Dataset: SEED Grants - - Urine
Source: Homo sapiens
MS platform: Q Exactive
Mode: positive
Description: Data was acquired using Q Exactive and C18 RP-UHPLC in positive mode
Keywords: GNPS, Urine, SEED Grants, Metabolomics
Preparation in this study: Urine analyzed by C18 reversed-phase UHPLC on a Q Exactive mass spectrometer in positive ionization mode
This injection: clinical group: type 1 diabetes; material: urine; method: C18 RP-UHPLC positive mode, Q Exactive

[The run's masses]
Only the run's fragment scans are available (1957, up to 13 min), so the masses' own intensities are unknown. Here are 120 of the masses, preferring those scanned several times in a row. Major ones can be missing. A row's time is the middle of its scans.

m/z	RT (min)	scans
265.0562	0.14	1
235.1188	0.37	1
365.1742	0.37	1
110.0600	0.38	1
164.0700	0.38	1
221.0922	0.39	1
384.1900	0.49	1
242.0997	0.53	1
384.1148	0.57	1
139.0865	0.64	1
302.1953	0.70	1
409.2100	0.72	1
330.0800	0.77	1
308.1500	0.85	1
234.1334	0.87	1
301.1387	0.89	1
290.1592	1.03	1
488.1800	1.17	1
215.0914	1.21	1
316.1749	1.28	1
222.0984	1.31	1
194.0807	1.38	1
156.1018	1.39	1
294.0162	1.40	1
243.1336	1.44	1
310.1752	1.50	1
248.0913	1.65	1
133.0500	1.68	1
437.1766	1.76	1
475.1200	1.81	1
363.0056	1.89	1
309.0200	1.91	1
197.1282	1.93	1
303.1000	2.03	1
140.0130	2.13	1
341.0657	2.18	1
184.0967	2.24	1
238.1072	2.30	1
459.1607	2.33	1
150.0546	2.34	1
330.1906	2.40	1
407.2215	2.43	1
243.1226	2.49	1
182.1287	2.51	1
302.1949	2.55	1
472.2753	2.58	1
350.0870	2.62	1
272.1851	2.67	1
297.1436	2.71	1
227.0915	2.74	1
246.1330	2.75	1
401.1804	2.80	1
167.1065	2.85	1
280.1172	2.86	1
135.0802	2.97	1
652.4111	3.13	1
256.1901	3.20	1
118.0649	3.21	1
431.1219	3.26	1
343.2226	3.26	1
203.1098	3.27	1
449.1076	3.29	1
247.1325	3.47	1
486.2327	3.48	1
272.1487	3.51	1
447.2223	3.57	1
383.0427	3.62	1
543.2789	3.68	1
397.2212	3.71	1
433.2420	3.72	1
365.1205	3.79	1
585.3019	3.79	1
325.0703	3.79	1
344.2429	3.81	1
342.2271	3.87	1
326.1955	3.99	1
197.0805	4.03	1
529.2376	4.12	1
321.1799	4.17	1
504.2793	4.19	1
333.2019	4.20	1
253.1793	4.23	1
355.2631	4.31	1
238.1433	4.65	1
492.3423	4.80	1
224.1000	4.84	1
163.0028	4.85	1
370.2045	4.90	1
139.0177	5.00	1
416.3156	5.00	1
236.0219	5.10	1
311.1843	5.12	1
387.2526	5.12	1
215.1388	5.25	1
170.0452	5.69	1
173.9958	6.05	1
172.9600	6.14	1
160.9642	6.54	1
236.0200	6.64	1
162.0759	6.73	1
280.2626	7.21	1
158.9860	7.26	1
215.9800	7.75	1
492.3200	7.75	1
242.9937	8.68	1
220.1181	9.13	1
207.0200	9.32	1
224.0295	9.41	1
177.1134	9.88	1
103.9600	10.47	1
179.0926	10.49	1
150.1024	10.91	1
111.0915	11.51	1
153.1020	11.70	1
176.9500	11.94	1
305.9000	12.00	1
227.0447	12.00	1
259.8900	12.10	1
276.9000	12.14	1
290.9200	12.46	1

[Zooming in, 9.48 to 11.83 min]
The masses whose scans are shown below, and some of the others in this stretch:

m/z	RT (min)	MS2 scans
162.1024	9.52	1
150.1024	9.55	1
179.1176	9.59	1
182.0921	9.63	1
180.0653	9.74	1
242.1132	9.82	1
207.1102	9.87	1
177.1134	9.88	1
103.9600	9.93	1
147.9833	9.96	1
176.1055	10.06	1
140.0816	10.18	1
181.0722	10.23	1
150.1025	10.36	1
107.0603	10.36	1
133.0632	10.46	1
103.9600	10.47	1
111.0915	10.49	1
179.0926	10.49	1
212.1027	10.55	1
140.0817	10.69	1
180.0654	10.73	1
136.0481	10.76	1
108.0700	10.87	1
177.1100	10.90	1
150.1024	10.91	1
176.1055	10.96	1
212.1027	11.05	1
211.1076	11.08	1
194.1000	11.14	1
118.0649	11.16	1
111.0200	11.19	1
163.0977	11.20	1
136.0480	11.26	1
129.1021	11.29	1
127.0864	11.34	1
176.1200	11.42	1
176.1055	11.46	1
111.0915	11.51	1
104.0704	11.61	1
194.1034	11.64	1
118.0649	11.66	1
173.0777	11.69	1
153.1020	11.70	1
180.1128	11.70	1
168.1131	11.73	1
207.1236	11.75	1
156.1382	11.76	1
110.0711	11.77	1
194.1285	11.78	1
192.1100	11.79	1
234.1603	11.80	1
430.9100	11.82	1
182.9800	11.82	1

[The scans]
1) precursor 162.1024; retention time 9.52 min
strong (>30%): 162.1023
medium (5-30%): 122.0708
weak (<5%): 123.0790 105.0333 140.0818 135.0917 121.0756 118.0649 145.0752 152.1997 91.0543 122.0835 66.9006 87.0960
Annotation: Tentative composition C9H12N3+.
Peak assignments:
- m/z 162.1023 C9H12N3+ (precursor)
- m/z 145.0752 C9H9N2+ (NH3 lost)
- m/z 135.0917 C8H11N2+ (HCN lost)
- m/z 123.0790 C6H9N3+•
- m/z 122.0835 C7H10N2+•
- m/z 122.0708 C6H8N3+ (C3H4 lost)
- m/z 121.0756 C7H9N2+ (C2H3N lost)
- m/z 118.0649 C8H8N+ (CH4N2 lost)
- m/z 91.0543 C7H7+ (C2H5N3 lost)

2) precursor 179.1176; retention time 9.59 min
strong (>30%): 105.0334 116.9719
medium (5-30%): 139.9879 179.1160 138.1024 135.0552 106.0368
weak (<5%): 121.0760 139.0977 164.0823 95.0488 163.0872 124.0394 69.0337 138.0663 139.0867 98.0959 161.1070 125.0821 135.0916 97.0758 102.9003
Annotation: Tentative composition C10H15N2O+.
Peak assignments:
- m/z 179.1160 C10H15N2O+ (precursor)
- m/z 135.0552 C7H7N2O+ (C3H8 lost)
- m/z 121.0760 C7H9N2+ (C3H6O lost)
- m/z 105.0334 C7H5O+ (C3H10N2 lost)

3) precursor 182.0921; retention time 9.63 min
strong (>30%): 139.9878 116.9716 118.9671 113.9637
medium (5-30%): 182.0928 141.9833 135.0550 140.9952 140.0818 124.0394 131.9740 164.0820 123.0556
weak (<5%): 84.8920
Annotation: Tentative composition C8H12N3O2+. Another ion of the same compound would help confirm this. Some main peaks are unassigned, so the spectrum may be mixed.

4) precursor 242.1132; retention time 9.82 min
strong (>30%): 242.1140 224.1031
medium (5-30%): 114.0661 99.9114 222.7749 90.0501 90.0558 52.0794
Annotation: Tentative composition C10H16N3O4+.
Peak assignments:
- m/z 242.1140 C10H16N3O4+ (precursor)
- m/z 224.1031 C10H14N3O3+ (H2O lost)
- m/z 114.0661 C4H8N3O+
- m/z 90.0558 C3H8NO2+

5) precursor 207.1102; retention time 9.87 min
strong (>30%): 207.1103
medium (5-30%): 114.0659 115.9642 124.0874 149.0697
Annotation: Tentative composition C9H16N2NaO2+. Another ion of the same compound would help confirm this.

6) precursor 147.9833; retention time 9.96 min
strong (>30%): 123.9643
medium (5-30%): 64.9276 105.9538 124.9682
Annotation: Reads as inorganic or metal-containing ion.

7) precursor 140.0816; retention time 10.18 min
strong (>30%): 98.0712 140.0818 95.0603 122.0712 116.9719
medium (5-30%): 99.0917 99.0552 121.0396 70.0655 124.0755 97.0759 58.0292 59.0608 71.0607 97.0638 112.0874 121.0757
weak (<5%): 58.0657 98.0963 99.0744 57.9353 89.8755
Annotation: Ion C6H10N3O+, likely [M+H]+ of C6H9N3O; structure open.
Peak assignments:
- m/z 140.0818 C6H10N3O+ (precursor)
- m/z 122.0712 C6H8N3+ (H2O lost)
- m/z 112.0874 C5H10N3+ (CO lost)
- m/z 99.0552 C4H7N2O+ (C2H3N lost)
- m/z 98.0712 C4H8N3+ (C2H2O lost)
- m/z 97.0759 C5H9N2+ (HNCO lost)
- m/z 95.0603 C5H7N2+ (CH3NO lost)
- m/z 71.0607 C3H7N2+ (C3H3NO lost)
- m/z 70.0655 C4H8N+ (C2H2N2O lost)
- m/z 59.0608 C2H7N2+ (C4H3NO lost)
- m/z 58.0657 C3H8N+ (C3H2N2O lost)
- m/z 58.0292 C2H4NO+ (C4H6N2 lost)

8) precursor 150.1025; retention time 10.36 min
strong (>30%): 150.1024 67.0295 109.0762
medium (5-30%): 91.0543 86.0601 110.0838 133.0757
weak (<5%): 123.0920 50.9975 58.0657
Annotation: The ion is C8H12N3+.
Peak assignments:
- m/z 150.1024 C8H12N3+ (precursor)
- m/z 133.0757 C8H9N2+ (NH3 lost)
- m/z 123.0920 C7H11N2+ (HCN lost)
- m/z 109.0762 C6H9N2+ (C2H3N lost)
- m/z 91.0543 C7H7+ (CH5N3 lost)
- m/z 67.0295 C3H3N2+ (C5H9N lost)
- m/z 58.0657 C3H8N+ (C5H4N2 lost)

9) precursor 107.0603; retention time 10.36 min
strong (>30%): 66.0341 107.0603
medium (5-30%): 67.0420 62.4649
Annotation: The ion is C6H7N2+.
Peak assignments:
- m/z 107.0603 C6H7N2+ (precursor)
- m/z 66.0341 C4H4N+ (C2H3N lost)

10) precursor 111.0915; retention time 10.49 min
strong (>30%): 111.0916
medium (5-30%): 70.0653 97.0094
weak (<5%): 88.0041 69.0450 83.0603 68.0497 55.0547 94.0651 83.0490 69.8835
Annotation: The ion is C6H11N2+.
Peak assignments:
- m/z 111.0916 C6H11N2+ (precursor)
- m/z 94.0651 C6H8N+ (NH3 lost)
- m/z 83.0603 C4H7N2+ (C2H4 lost)
- m/z 70.0653 C4H8N+ (C2H3N lost)
- m/z 69.0450 C3H5N2+ (C3H6 lost)
- m/z 68.0497 C4H6N+ (C2H5N lost)
- m/z 55.0547 C4H7+ (C2H4N2 lost)

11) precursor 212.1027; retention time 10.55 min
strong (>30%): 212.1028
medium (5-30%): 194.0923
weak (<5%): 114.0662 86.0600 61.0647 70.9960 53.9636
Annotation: Ion C9H14N3O3+, likely [M+H]+ of C9H13N3O3; structure open.
Peak assignments:
- m/z 212.1028 C9H14N3O3+ (precursor)
- m/z 194.0923 C9H12N3O2+ (H2O lost)
- m/z 114.0662 C4H8N3O+ (C5H6O2 lost)
- m/z 86.0600 C4H8NO+
- m/z 61.0647 C3H9O+

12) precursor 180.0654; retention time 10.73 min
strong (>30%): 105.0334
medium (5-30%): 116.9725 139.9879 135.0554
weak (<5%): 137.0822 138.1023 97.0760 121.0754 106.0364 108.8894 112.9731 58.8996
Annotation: The ion is C9H10NO3+. Likely class: Benzene and substituted derivatives.
Peak assignments:
- m/z 105.0334 C7H5O+ (C2H5NO2 lost)

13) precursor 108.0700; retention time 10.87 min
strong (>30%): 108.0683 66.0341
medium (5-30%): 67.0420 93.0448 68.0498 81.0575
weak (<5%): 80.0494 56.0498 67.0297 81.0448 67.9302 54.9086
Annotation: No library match. No formula scored well. By mass alone: 93.0448 C5H5N2+, 81.0448 C4H5N2+, 80.0494 C5H6N+, 68.0498 C4H6N+, 67.0297 C3H3N2+, 66.0341 C4H4N+.

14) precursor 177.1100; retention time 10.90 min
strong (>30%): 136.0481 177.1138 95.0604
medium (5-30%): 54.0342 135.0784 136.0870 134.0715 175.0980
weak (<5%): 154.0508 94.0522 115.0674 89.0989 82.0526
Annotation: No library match. No formula scored well. By mass alone: 95.0604 C5H7N2+, 54.0342 C3H4N+.

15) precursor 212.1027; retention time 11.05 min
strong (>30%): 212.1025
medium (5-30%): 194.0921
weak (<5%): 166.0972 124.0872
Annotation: Ion C9H14N3O3+, likely [M+H]+ of C9H13N3O3; structure open.
Peak assignments:
- m/z 212.1025 C9H14N3O3+ (precursor)
- m/z 194.0921 C9H12N3O2+ (H2O lost)
- m/z 166.0972 C8H12N3O+ (CH2O2 lost)
- m/z 124.0872 C6H10N3+ (C3H4O3 lost)

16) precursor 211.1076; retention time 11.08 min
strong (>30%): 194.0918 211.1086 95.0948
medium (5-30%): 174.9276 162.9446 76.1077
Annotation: Tentative composition C10H15N2O3+. Some main peaks are unassigned, so the spectrum may be mixed.

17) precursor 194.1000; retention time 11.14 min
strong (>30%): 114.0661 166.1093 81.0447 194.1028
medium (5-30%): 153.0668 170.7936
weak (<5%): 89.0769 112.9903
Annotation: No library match. No formula scored well. By mass alone: 114.0661 C4H8N3O+, 81.0447 C4H5N2+.

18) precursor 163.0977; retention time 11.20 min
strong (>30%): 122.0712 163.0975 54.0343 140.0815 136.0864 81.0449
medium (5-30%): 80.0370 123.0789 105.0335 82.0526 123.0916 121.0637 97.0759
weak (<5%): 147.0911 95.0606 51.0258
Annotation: The ion is C8H11N4+.
Peak assignments:
- m/z 163.0975 C8H11N4+ (precursor)
- m/z 136.0864 C7H10N3+ (HCN lost)
- m/z 123.0916 C7H11N2+ (CN2 lost)
- m/z 123.0789 C6H9N3+•
- m/z 122.0712 C6H8N3+ (C2H3N lost)
- m/z 97.0759 C5H9N2+ (C3H2N2 lost)
- m/z 81.0449 C4H5N2+ (C4H6N2 lost)
- m/z 80.0370 C4H4N2+•
- m/z 54.0343 C3H4N+

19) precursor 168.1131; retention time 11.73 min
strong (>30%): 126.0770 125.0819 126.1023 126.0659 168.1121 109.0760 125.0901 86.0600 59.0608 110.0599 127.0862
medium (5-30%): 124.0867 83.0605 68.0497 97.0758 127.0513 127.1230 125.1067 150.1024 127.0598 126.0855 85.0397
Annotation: The ion is C8H14N3O+.
Peak assignments:
- m/z 168.1121 C8H14N3O+ (precursor)
- m/z 150.1024 C8H12N3+ (H2O lost)
- m/z 127.0862 C6H11N2O+ (C2H3N lost)
- m/z 126.1023 C6H12N3+ (C2H2O lost)
- m/z 126.0659 C5H8N3O+ (C3H6 lost)
- m/z 125.1067 C7H13N2+ (HNCO lost)
- m/z 124.0867 C6H10N3+ (C2H4O lost)
- m/z 110.0599 C6H8NO+ (C2H6N2 lost)
- m/z 109.0760 C6H9N2+ (C2H5NO lost)
- m/z 97.0758 C5H9N2+ (C3H5NO lost)
- m/z 86.0600 C4H8NO+ (C4H6N2 lost)
- m/z 85.0397 C3H5N2O+ (C5H9N lost)
- m/z 83.0605 C4H7N2+ (C4H7NO lost)
- m/z 68.0497 C4H6N+
- m/z 59.0608 C2H7N2+

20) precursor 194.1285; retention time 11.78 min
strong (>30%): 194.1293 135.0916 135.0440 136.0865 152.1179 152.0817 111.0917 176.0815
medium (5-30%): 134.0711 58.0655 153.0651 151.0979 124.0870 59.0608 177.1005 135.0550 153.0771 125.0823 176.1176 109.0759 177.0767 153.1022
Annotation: Tentative composition C10H16N3O+.
Peak assignments:
- m/z 194.1293 C10H16N3O+ (precursor)
- m/z 176.1176 C10H14N3+ (H2O lost)
- m/z 153.1022 C8H13N2O+ (C2H3N lost)
- m/z 152.1179 C8H14N3+ (C2H2O lost)
- m/z 152.0817 C7H10N3O+ (C3H6 lost)
- m/z 136.0865 C7H10N3+ (C3H6O lost)
- m/z 135.0916 C8H11N2+ (C2H5NO lost)
- m/z 135.0550 C7H7N2O+ (C3H9N lost)
- m/z 134.0711 C7H8N3+ (C3H8O lost)
- m/z 124.0870 C6H10N3+ (C4H6O lost)
- m/z 111.0917 C6H11N2+ (C4H5NO lost)
- m/z 109.0759 C6H9N2+ (C4H7NO lost)
- m/z 59.0608 C2H7N2+
- m/z 58.0655 C3H8N+

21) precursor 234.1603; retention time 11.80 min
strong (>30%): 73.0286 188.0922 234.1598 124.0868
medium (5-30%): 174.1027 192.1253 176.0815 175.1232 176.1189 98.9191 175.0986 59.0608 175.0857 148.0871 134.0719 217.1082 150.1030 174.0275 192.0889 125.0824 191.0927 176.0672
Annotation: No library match. No formula scored well. By mass alone: 124.0868 C6H10N3+, 59.0608 C2H7N2+.

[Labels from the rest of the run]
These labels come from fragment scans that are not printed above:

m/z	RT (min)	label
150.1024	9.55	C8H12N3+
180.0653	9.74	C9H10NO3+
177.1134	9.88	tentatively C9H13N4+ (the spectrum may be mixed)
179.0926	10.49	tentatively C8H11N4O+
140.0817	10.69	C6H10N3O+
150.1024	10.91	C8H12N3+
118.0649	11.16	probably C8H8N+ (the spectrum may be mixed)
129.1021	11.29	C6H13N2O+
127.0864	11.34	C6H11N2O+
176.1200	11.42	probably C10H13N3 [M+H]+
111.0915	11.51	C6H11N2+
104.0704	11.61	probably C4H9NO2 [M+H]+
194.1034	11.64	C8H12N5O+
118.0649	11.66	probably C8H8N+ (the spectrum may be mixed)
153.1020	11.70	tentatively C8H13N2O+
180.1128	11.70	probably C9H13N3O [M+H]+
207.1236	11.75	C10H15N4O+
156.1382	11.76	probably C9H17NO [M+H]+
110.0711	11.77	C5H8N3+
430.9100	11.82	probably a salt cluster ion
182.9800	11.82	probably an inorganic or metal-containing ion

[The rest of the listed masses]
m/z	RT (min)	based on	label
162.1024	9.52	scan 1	tentatively C9H12N3+
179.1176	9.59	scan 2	tentatively C10H15N2O+
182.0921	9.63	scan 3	tentatively C8H12N3O2+ (the spectrum may be mixed)
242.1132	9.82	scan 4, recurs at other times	tentatively C10H16N3O4+ (perhaps background, or a peak's tail)
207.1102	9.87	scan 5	tentatively C9H16N2NaO2+
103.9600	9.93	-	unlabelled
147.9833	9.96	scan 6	probably an inorganic or metal-containing ion
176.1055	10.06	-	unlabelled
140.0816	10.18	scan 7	probably C6H9N3O [M+H]+
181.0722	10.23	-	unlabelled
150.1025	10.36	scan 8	C8H12N3+
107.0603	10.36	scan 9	C6H7N2+
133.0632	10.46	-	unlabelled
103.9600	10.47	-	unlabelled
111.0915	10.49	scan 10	C6H11N2+
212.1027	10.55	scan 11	probably C9H13N3O3 [M+H]+
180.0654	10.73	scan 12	C9H10NO3+
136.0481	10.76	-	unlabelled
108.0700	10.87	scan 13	unlabelled
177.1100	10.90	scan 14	unlabelled
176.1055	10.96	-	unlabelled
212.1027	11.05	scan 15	probably C9H13N3O3 [M+H]+
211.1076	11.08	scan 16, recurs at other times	tentatively C10H15N2O3+ (the spectrum may be mixed) (perhaps background, or a peak's tail)
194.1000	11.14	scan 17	unlabelled
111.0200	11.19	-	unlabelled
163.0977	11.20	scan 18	C8H11N4+
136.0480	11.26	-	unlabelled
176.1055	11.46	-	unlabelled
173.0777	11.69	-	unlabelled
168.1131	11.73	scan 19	C8H14N3O+
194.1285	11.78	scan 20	tentatively C10H16N3O+
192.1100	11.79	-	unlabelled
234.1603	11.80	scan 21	unlabelled